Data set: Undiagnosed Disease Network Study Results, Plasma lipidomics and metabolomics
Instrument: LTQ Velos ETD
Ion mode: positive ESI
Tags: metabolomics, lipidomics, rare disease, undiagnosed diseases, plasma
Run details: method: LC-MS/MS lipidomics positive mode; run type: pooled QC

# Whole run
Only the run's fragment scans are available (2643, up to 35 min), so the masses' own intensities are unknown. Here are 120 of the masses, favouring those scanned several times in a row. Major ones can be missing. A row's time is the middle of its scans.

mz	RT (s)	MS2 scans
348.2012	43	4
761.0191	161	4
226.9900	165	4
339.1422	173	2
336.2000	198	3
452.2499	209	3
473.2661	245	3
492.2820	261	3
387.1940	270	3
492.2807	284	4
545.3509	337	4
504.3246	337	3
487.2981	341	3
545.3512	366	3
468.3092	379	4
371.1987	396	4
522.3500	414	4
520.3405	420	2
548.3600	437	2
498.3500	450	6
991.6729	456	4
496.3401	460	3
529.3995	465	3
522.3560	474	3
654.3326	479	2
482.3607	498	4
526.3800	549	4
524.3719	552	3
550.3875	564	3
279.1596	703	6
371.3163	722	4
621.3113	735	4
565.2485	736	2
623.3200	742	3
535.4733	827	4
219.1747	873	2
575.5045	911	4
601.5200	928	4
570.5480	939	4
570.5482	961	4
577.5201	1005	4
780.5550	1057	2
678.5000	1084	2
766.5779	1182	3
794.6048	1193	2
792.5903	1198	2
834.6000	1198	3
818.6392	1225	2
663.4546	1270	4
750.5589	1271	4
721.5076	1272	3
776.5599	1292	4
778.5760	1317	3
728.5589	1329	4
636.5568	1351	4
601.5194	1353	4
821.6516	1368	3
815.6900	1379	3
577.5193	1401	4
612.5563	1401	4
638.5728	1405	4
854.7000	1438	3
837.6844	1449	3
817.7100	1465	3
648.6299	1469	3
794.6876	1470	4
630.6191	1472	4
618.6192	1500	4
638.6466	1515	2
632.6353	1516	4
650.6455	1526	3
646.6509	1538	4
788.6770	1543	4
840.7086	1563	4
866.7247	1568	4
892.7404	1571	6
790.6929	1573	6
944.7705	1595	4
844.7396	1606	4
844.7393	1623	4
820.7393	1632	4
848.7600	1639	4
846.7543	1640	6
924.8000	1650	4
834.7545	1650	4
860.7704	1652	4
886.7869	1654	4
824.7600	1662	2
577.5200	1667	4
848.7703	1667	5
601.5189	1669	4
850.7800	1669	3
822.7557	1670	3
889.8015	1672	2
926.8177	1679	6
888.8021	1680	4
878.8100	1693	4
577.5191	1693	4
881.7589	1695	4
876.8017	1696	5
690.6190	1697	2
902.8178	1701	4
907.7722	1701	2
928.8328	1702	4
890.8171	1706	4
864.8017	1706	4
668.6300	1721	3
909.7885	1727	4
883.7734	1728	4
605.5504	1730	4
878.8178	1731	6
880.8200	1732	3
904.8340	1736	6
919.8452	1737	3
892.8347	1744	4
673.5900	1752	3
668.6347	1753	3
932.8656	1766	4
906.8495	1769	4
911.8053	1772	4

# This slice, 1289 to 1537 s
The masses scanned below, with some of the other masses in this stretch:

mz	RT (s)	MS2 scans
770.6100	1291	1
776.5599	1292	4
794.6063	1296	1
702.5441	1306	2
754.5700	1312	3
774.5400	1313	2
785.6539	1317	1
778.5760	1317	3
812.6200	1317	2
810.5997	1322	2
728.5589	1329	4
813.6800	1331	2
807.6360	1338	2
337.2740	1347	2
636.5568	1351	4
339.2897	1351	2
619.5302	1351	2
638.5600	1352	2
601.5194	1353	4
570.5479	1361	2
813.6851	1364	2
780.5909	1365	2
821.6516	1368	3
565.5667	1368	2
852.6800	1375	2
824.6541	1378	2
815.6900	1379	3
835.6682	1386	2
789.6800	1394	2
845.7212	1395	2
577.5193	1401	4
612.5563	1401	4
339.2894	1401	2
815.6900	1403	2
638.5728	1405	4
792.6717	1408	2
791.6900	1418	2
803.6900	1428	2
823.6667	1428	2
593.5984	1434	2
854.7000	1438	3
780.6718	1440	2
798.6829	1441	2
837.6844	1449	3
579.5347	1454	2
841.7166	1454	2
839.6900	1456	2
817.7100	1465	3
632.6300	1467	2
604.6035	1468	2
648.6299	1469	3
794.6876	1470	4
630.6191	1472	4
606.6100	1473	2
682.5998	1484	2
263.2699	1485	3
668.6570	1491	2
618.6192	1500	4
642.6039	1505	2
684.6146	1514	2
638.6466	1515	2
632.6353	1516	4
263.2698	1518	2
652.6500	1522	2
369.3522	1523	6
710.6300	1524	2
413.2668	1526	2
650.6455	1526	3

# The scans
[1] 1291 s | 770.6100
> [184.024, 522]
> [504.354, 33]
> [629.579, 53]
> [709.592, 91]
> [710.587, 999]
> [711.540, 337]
Ion formula probably C44H85NO7P+. This scan alone may not settle the call. Confidence 0.70.
Peak formulas, by exact mass: m/z 709.592 C43H82O5P+ loss of CH3NO2; m/z 710.587 C42H81NO5P+ loss of C2H4O2

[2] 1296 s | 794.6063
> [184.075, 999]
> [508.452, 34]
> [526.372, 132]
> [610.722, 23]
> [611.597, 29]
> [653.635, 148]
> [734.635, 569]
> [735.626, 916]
ether phosphatidylcholine; PC O-38:5; C46H84NO7P; [M+H]+.

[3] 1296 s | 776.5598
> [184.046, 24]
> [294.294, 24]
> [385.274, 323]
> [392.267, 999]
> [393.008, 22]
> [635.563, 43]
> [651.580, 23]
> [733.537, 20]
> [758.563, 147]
Ion formula probably C45H79NO7P+.

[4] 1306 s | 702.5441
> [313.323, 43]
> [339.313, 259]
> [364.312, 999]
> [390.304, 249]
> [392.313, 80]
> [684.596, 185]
Ion formula probably C39H77NO7P+. This scan alone may not settle the call. Confidence 0.70.

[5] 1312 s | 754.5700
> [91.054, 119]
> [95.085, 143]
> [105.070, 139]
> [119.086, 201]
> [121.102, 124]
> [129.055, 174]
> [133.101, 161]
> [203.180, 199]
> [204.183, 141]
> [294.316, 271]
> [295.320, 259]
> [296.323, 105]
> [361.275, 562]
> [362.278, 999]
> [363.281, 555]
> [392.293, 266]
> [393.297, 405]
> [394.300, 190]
By mass alone: 133.101 C10H13+, 129.055 C6H9O3+, 121.102 C9H13+, 119.086 C9H11+, 105.070 C8H9+, 95.085 C7H11+, 91.054 C7H7+.

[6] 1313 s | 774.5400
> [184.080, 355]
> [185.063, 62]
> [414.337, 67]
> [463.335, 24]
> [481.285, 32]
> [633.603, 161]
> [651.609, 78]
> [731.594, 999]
Ion formula probably C43H78NNaO7P+. This scan alone may not settle the call. Much of the strong signal is not assigned to this ion.

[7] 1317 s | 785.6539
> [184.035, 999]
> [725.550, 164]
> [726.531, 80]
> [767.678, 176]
Ion formula probably C45H90N2O6P+. This scan alone may not settle the call.

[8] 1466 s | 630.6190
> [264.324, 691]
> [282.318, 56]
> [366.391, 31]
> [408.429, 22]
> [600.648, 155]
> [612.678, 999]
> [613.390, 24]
The ion is C42H80NO2+. This scan alone may not settle the call. Much of the strong signal is not assigned to this ion.

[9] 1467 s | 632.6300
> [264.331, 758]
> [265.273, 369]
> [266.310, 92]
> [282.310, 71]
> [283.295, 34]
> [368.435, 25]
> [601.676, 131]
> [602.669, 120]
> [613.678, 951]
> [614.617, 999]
Reads as inorganic or metal-containing ion. This scan alone may not settle the call. Confidence 0.76.

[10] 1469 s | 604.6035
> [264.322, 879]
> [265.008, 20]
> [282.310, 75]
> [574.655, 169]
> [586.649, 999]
The ion is C40H78NO2+. This scan alone may not settle the call. Much of the strong signal is not assigned to this ion.

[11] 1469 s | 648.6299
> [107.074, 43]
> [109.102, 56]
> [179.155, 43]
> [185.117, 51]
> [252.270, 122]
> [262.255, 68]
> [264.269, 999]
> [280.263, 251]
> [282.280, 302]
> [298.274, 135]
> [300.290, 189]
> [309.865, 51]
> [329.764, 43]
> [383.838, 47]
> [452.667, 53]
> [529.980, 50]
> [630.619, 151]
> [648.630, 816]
[M+H]+ of Cer 18:1;O2/24:1, C42H81NO3 (rule-based lipid annotation).
Peak formulas, by exact mass: m/z 109.102 C8H13+; m/z 185.117 C10H17O3+; m/z 252.270 C17H34N+; m/z 264.269 C18H34N+; m/z 280.263 C18H34NO+; m/z 282.280 C18H36NO+; m/z 298.274 C18H36NO2+; m/z 300.290 C18H38NO2+; m/z 630.619 C42H80NO2+ loss of H2O; m/z 648.630 C42H82NO3+ precursor

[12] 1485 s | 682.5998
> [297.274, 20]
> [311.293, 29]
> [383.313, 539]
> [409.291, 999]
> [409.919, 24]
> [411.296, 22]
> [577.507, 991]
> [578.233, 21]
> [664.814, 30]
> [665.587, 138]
Ion formula probably C41H80NO6+.

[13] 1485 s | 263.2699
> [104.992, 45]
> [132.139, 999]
Ion formula probably C14H35N2O2+. Confidence 0.74.
Peak formulas, by exact mass: m/z 132.139 C7H18NO+

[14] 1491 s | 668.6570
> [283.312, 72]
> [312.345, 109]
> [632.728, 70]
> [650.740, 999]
The ion is C42H86NO4+. This scan alone may not settle the call. Much of the strong signal is not assigned to this ion.

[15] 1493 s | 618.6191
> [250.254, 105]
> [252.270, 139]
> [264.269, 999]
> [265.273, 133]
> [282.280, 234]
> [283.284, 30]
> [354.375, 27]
The ion is C41H80NO2+. Confidence 1.00.
Peak formulas, by exact mass: m/z 250.254 C17H32N+; m/z 252.270 C17H34N+; m/z 264.269 C18H34N+; m/z 282.280 C18H36NO+

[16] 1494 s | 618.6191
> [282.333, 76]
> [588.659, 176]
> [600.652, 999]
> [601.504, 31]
Reads as inorganic or metal-containing ion. Confidence 0.80.

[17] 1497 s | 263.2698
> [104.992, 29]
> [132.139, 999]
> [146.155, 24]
Ion formula probably C14H35N2O2+. Confidence 0.74.
Peak formulas, by exact mass: m/z 132.139 C7H18NO+

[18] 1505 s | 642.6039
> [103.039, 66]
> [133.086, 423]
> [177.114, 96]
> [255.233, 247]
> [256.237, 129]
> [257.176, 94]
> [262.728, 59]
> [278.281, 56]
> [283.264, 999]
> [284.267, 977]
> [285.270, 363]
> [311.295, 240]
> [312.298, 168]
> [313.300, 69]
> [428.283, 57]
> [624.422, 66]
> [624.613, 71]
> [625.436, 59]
Ion formula probably C39H80NO5+.
Peak formulas, by exact mass: m/z 103.039 C4H7O3+; m/z 255.233 C16H31O2+; m/z 257.176 C14H25O4+; m/z 283.264 C18H35O2+; m/z 311.295 C20H39O2+

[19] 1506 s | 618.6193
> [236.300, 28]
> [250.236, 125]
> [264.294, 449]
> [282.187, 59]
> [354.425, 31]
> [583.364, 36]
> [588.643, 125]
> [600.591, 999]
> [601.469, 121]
The ion is C41H80NO2+. This scan alone may not settle the call. Much of the strong signal is not assigned to this ion.

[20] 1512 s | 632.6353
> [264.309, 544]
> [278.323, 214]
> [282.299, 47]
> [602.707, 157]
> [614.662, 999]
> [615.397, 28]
Ion formula probably C42H82NO2+. This scan alone may not settle the call. Much of the strong signal is not assigned to this ion.

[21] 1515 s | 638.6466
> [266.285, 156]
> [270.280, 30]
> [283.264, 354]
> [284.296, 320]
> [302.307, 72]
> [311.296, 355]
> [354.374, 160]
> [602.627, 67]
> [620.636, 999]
Probably Cer 41:0;O2, C41H83NO3, as [M+H]+. Confidence 0.79.
Peak formulas, by exact mass: m/z 266.285 C18H36N+; m/z 283.264 C18H35O2+; m/z 284.296 C18H38NO+; m/z 302.307 C18H40NO2+; m/z 311.296 C20H39O2+; m/z 354.374 C23H48NO+; m/z 602.627 C41H80NO+ loss of 2 H2O; m/z 620.636 C41H82NO2+ loss of H2O

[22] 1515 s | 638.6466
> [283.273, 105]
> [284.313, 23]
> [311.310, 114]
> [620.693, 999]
The ion is C41H84NO3+. This scan alone may not settle the call. Much of the strong signal is not assigned to this ion.

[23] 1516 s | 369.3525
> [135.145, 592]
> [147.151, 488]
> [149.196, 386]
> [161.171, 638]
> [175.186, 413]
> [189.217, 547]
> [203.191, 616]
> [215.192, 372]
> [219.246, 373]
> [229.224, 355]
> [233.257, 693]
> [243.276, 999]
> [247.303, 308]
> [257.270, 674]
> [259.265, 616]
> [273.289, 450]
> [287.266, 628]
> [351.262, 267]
Ion formula probably C27H45+. This scan alone may not settle the call. Much of the strong signal is not assigned to this ion.

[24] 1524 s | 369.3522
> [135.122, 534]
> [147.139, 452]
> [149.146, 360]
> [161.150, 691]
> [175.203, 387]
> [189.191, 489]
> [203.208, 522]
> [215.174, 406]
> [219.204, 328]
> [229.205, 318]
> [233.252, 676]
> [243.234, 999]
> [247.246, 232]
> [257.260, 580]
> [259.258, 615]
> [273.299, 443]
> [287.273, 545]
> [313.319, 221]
Ion formula probably C27H45+. This scan alone may not settle the call. Much of the strong signal is not assigned to this ion.

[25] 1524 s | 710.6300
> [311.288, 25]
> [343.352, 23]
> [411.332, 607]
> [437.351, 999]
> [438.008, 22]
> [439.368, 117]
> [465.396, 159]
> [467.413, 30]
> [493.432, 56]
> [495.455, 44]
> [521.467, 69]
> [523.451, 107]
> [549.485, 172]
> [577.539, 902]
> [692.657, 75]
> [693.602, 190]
The ion is C43H84NO6+. This scan alone may not settle the call.

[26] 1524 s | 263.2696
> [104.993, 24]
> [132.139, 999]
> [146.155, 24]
Ion formula probably C14H35N2O2+. Confidence 0.74.
Peak formulas, by exact mass: m/z 132.139 C7H18NO+

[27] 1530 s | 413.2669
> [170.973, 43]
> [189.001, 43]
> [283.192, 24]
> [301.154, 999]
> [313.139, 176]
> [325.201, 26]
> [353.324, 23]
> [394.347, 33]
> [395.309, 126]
The ion is C24H38NaO4+. Another ion of the same compound would help confirm this.

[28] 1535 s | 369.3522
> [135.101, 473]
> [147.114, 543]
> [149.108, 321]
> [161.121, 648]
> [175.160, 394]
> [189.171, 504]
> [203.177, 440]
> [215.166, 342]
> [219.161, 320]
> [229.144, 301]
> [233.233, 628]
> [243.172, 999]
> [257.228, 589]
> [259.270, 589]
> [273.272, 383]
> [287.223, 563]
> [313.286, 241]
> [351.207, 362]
Ion formula probably C27H45+. This scan alone may not settle the call.

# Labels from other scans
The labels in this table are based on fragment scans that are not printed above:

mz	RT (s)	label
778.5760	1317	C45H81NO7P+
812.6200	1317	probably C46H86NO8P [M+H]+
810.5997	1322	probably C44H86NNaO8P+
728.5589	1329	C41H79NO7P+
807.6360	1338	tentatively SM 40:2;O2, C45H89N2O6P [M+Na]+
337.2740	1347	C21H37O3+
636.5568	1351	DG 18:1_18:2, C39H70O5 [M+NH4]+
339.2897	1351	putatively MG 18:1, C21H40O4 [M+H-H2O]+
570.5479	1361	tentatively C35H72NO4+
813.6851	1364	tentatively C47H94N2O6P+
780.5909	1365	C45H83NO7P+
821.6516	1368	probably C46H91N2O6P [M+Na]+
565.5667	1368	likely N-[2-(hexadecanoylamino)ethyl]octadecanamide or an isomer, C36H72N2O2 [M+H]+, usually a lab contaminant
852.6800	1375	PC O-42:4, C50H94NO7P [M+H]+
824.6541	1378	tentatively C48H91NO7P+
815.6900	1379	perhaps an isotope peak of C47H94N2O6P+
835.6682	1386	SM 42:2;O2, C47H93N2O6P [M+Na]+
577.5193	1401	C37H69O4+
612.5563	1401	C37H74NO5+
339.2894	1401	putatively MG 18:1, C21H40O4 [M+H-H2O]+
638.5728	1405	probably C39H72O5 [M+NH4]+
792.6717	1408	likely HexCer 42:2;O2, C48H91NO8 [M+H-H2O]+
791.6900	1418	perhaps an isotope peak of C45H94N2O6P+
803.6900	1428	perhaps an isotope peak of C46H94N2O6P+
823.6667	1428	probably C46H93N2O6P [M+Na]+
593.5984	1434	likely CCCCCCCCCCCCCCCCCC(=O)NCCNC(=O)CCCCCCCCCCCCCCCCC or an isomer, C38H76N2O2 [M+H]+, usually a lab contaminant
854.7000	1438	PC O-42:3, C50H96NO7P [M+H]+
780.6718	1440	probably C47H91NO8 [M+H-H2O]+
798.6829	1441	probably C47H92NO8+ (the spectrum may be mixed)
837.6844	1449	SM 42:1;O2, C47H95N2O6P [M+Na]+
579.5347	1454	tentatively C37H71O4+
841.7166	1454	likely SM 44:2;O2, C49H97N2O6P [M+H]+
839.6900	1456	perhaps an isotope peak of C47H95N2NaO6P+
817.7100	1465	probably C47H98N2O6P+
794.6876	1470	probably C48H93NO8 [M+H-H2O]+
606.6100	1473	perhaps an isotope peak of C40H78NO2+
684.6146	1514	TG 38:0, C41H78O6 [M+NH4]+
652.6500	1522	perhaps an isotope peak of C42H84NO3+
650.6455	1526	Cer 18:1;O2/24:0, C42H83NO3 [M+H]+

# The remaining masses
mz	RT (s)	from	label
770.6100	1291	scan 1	tentatively C44H85NO7P+
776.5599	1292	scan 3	tentatively C45H79NO7P+
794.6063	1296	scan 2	PC O-38:5, C46H84NO7P [M+H]+
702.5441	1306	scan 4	tentatively C39H77NO7P+
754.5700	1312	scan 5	unknown
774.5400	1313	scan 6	tentatively C43H78NNaO7P+ (the spectrum may be mixed)
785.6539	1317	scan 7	tentatively C45H90N2O6P+
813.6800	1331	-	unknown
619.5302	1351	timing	probably [M+H]+ of the molecule that gives 636.5568 (DG 18:1_18:2)
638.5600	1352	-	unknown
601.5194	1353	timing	probably [M+H-H2O]+ of the molecule that gives 636.5568 (DG 18:1_18:2)
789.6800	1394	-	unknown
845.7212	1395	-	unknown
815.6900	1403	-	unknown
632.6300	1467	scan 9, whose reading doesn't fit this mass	unknown
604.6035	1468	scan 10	probably C40H78NO2+ (the spectrum may be mixed)
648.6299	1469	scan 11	Cer 18:1;O2/24:1, C42H81NO3 [M+H]+
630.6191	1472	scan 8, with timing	probably [M+H-H2O]+ of the molecule that gives 648.6299 (Cer 18:1;O2/24:1)
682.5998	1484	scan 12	tentatively C41H80NO6+
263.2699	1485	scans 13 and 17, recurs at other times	tentatively C14H35N2O2+ (perhaps background, or a peak's tail)
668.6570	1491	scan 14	probably C42H86NO4+ (the spectrum may be mixed)
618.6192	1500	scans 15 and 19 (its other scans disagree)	C41H80NO2+
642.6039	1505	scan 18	tentatively C39H80NO5+
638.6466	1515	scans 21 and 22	likely Cer 41:0;O2, C41H83NO3 [M+H]+
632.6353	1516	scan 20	tentatively C42H82NO2+ (the spectrum may be mixed)
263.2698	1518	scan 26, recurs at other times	tentatively C14H35N2O2+ (perhaps background, or a peak's tail)
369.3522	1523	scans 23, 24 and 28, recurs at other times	tentatively C27H45+ (the spectrum may be mixed) (perhaps background, or a peak's tail)
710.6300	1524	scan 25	probably C43H84NO6+
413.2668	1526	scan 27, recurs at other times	probably C24H38NaO4+ (perhaps background, or a peak's tail)

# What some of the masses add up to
- At 1351 s, 3 masses probably come from one molecule, DG 18:1_18:2 (C39H70O5): 636.5568 [M+NH4]+, 619.5302 [M+H]+ and 601.5194 [M+H-H2O]+.
- At 1469 s, 2 masses probably come from one molecule, Cer 18:1;O2/24:1 (C42H81NO3): 648.6299 [M+H]+ and 630.6191 [M+H-H2O]+.